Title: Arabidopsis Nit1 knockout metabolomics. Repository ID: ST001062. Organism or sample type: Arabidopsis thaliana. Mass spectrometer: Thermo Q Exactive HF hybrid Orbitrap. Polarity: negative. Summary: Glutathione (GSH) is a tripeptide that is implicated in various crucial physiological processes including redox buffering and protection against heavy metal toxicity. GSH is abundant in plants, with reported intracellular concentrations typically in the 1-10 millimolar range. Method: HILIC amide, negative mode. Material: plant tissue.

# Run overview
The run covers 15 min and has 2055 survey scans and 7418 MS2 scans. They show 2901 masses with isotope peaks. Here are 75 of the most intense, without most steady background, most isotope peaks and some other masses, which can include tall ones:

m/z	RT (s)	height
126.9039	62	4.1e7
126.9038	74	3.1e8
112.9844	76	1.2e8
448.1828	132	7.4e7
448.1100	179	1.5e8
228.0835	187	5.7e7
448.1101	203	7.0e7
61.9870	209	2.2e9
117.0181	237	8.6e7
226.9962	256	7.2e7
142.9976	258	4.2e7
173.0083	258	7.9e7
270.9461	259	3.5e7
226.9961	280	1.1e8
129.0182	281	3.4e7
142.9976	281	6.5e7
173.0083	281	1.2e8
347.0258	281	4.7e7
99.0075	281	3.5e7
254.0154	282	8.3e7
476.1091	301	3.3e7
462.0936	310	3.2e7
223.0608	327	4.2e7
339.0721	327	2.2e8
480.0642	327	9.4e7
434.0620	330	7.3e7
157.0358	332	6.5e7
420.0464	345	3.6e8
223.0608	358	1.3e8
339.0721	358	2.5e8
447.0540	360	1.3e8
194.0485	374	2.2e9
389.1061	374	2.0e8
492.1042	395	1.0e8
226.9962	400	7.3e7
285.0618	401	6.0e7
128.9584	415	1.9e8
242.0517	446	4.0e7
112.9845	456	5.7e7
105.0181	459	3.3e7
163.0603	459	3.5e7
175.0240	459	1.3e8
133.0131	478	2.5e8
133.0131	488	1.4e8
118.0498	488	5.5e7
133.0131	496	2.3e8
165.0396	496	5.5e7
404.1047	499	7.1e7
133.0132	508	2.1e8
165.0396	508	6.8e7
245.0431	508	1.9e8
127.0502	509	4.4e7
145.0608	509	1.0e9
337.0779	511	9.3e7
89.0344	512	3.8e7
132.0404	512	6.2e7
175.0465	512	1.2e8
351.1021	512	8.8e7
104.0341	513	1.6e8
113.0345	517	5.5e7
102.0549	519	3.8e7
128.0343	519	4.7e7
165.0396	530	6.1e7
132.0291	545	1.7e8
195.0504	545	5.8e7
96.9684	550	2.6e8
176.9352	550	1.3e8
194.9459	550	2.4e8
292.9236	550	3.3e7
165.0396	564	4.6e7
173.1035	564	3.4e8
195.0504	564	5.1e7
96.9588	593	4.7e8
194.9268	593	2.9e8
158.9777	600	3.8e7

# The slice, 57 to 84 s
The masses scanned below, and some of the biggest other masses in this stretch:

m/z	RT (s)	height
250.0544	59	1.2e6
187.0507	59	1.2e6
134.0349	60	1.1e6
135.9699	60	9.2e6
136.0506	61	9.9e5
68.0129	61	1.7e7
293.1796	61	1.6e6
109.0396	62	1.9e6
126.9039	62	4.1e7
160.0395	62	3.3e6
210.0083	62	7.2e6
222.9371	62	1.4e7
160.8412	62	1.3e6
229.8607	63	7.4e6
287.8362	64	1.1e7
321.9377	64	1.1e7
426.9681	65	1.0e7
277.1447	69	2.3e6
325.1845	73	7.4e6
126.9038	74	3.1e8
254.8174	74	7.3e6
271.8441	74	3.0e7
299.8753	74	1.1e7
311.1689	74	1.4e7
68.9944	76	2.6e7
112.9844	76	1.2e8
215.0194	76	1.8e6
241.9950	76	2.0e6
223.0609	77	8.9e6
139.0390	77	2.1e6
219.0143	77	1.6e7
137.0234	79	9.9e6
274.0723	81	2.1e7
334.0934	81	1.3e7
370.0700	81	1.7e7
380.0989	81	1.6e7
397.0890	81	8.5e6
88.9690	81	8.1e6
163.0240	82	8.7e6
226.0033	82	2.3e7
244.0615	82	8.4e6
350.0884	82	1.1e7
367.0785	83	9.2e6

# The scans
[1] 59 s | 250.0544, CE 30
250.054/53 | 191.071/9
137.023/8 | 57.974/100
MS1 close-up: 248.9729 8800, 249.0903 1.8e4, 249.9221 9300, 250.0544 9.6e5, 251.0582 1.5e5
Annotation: Level 4: C12H13NO3S | [M-H]-.
Peak formulas, by exact mass: 250.054 C12H12NO3S- precursor | 191.071 C11H11O3- loss of CHNS | 137.023 C7H5O3- loss of C5H7NS | 57.974 CNS- loss of C11H12O3

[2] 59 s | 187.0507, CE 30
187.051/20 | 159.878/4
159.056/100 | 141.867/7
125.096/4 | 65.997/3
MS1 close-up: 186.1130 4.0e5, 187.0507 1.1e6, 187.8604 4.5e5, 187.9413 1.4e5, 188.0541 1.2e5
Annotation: Ion formula probably C10H7N2O2-. (p = 0.73).
Peak formulas, by exact mass: 187.051 C10H7N2O2- precursor | 159.056 C9H7N2O- loss of CO

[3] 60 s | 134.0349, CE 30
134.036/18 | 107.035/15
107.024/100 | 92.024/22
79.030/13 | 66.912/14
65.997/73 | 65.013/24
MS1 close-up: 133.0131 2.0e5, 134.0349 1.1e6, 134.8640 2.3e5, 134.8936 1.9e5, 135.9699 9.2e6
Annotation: C6H4N3O-; most likely C6H5N3O as [M-H]-. No structure assigned. (p = 0.75).
Possible structures for C6H5N3O [M-H]- (probability): 0.07 1H-pyrrolo[3,4-c]oxazin-3-imine, N=c1cc2cncc-2[nH]o1 | 0.07 cyclopenta[c][1,2,5]oxadiazol-3-ylmethanimine, N=Cn1onc2cccc1-2 | 0.05 1H-pyrrolo[3,2-c]oxazin-3-imine, N=c1cc2nccc-2[nH]o1 | 0.03 pyrrolo[3,2-c][1,2]oxazol-1-ylmethanimine, N=Cn1occ2nccc1-2 | 0.78 other
Peak formulas, by exact mass: 134.036 C6H4N3O- precursor | 107.024 C5H3N2O- loss of HCN | 92.024 C4H2N3- loss of C2H2O | 79.030 C4H3N2- loss of C2HNO | 65.997 C3NO- loss of C3H4N2 | 65.013 C3HN2- loss of C3H3NO

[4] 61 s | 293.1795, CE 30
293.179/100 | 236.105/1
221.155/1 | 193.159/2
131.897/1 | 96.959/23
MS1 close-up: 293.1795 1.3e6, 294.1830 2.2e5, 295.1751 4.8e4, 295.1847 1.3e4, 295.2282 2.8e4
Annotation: C14H29O4S-; most likely C14H30O4S as [M-H]-. No structure assigned. (p = 0.96). Class: Organic sulfuric acids and derivatives.
Peak formulas, by exact mass: 293.179 C14H29O4S- precursor | 221.155 C11H25O2S- loss of C3H4O2 | 193.159 C13H21O- | 96.959 HO4S- loss of C14H28

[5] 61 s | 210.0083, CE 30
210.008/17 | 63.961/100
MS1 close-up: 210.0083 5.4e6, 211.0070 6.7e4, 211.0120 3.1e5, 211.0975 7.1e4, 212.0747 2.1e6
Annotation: Ion formula probably C5H8NO6S-. This scan alone may not settle the call. (p = 0.75)

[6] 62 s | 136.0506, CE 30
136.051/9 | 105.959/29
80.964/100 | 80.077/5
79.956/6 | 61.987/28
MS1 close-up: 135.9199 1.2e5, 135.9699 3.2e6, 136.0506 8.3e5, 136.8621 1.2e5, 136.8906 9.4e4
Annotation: Ion formula probably C6H6N3O-. The spectrum may be mixed.

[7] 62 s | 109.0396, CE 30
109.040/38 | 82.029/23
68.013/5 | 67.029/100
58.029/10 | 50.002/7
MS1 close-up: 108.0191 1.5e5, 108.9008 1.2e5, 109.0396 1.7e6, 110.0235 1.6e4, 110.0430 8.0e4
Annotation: C5H5N2O-; most likely C5H6N2O as [M-H]-. No structure assigned. This scan alone may not settle the call. (p = 0.93).
Possible structures for C5H6N2O [M-H]- (probability): 0.45 N-[(Z)-2-cyanoethenyl]acetamide, CC(=O)NC=CC#N | 0.11 N-(1-cyanoethenyl)acetamide, C=C(C#N)NC(C)=O | 0.03 1-Acetylimidazole, CC(=O)n1ccnc1 | 0.41 other
Peak formulas, by exact mass: 109.040 C5H5N2O- precursor | 82.029 C4H4NO- loss of HCN | 68.013 C3H2NO- loss of C2H3N | 67.029 C3H3N2- loss of C2H2O | 50.002 C3N- loss of C2H5NO

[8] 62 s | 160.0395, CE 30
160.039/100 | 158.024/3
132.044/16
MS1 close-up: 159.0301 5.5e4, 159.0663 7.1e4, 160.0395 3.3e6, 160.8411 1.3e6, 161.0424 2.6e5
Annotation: C9H6NO2-; most likely C9H7NO2 as [M-H]-. No structure assigned. This scan alone may not settle the call. (p = 0.72).
Peak formulas, by exact mass: 160.039 C9H6NO2- precursor | 132.044 C8H6NO- loss of CO

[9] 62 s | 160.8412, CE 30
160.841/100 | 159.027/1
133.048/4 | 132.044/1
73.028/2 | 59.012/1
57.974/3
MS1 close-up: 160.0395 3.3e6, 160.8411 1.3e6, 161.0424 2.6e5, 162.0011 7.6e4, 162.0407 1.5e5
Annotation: Reads as inorganic or metal-containing ion. This scan alone may not settle the call. (p = 0.78)

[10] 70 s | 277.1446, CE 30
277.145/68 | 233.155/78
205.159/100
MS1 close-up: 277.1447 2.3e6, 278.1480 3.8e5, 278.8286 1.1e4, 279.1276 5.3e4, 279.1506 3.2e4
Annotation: C16H21O4-; most likely C16H22O4 as [M-H]-. No structure assigned. (p = 0.95).
Possible structures for C16H22O4 [M-H]- (probability): 0.06 CC1=C(C(=O)C(=O)O)C(C)(C=O)CC2CC(C)(C)CC12 | 0.04 2-(3,5-ditert-butyl-4-hydroxyphenyl)-2-oxoacetic acid, CC(C)(C)c1cc(C(=O)C(=O)O)cc(C(C)(C)C)c1O (in silico) | 0.90 other
Peak formulas, by exact mass: 277.145 C16H21O4- precursor | 233.155 C15H21O2- loss of CO2 | 205.159 C14H21O- loss of C2O3

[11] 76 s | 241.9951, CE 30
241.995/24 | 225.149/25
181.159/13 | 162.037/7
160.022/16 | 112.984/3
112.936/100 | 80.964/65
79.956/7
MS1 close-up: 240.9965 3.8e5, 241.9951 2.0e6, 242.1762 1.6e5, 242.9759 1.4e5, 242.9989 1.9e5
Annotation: Level 4: C9H9NO3S2 | [M-H]-.
Peak formulas, by exact mass: 241.995 C9H8NO3S2- precursor | 162.037 C9H8NS- loss of SO3 | 160.022 C9H6NS- loss of H2O3S | 112.936 HO3S2- loss of C9H7N | 80.964 HO3S- loss of C9H7NS

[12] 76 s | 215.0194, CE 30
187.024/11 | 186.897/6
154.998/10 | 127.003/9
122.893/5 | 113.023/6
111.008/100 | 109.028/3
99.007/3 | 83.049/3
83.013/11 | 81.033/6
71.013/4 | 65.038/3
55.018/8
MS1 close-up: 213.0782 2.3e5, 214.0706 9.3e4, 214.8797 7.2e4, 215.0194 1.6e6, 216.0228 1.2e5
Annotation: Composition C8H7O7-; not identified further. (p = 0.94).
Peak formulas, by exact mass: 187.024 C7H7O6- loss of CO | 127.003 C5H3O4- loss of C3H4O3 | 113.023 C5H5O3- loss of C3H2O4 | 111.008 C5H3O3- loss of C3H4O4 | 83.013 C4H3O2- loss of C4H4O5 | 81.033 C5H5O- loss of C3H2O6 | 71.013 C3H3O2- loss of C5H4O5 | 55.018 C3H3O- loss of C5H4O6

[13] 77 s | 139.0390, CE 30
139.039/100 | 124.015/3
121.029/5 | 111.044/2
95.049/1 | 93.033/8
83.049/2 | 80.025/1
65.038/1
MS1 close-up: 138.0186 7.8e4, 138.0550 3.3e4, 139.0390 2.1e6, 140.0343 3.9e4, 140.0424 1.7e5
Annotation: Composition C7H7O3-; not identified further. (p = 1.00).
Peak formulas, by exact mass: 139.039 C7H7O3- precursor | 121.029 C7H5O2- loss of H2O | 111.044 C6H7O2- loss of CO | 95.049 C6H7O- loss of CO2 | 93.033 C6H5O- loss of CH2O2 | 83.049 C5H7O- loss of C2O2 | 65.038 C5H5- loss of C2H2O3

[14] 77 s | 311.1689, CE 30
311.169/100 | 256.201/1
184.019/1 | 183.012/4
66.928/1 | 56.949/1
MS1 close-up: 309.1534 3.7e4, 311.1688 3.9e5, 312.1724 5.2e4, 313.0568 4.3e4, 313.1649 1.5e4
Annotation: Ion formula probably C17H27O3S-.

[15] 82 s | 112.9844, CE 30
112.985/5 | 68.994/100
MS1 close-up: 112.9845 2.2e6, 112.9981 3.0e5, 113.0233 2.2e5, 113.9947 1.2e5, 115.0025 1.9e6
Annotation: Likely Trifluoroacetic acid, O=C(O)C(F)(F)F (C2HF3O2, [M-H]-). This scan alone may not settle the call. (p = 0.77).
Possible structures for C2HF3O2 [M-H]- (probability): 0.77 Trifluoroacetic acid, O=C(O)C(F)(F)F | 0.23 other
Peak formulas, by exact mass: 112.985 C2F3O2- precursor | 68.994 CF3- loss of CO2

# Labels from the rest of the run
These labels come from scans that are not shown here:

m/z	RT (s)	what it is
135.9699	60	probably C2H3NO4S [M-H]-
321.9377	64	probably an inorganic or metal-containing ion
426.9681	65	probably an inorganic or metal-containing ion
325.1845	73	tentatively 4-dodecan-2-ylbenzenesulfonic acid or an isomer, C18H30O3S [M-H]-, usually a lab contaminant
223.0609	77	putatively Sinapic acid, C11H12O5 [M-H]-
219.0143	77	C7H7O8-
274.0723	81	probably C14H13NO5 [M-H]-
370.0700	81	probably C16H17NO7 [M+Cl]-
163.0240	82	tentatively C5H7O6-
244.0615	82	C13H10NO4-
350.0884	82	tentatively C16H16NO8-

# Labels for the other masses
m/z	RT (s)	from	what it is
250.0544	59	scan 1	probably C12H13NO3S [M-H]-
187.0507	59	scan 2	tentatively C10H7N2O2-
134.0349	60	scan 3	probably C6H5N3O [M-H]-
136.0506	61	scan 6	tentatively C6H6N3O- (the spectrum may be mixed)
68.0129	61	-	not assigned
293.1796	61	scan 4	probably C14H30O4S [M-H]-
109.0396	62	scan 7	probably C5H6N2O [M-H]-
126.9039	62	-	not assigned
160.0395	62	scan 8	probably C9H7NO2 [M-H]-
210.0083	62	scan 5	tentatively C5H8NO6S-
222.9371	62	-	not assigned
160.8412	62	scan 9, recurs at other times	probably an inorganic or metal-containing ion (perhaps background, or a peak's tail)
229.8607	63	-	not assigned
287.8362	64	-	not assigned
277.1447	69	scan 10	probably C16H22O4 [M-H]-
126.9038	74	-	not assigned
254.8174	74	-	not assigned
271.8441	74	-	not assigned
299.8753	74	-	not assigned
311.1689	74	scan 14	tentatively C17H27O3S-
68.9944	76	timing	probably an in-source fragment of the molecule that gives 112.9844 (likely Trifluoroacetic acid), usually a lab contaminant
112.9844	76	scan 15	likely Trifluoroacetic acid, C2HF3O2 [M-H]-, usually a lab contaminant
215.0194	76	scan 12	C8H7O7-
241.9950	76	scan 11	probably C9H9NO3S2 [M-H]-
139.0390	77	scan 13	C7H7O3-
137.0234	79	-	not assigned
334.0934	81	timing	probably [M-H]- of the molecule that gives 370.0700 (C16H17NO7)
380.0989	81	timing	probably [M+HCOO]- of the molecule that gives 370.0700 (C16H17NO7)
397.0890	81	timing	probably [M+NO3]- of the molecule that gives 370.0700 (C16H17NO7)
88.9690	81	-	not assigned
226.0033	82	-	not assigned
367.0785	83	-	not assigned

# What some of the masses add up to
- At 76 s, 2 masses probably come from one molecule, likely Trifluoroacetic acid (C2HF3O2), usually a lab contaminant: 112.9844 [M-H]- and 68.9944 fragment.
- At 81 s, 4 masses probably come from one molecule, C16H17NO7: 370.0700 [M+Cl]-, 334.0934 [M-H]-, 380.0989 [M+HCOO]- and 397.0890 [M+NO3]-.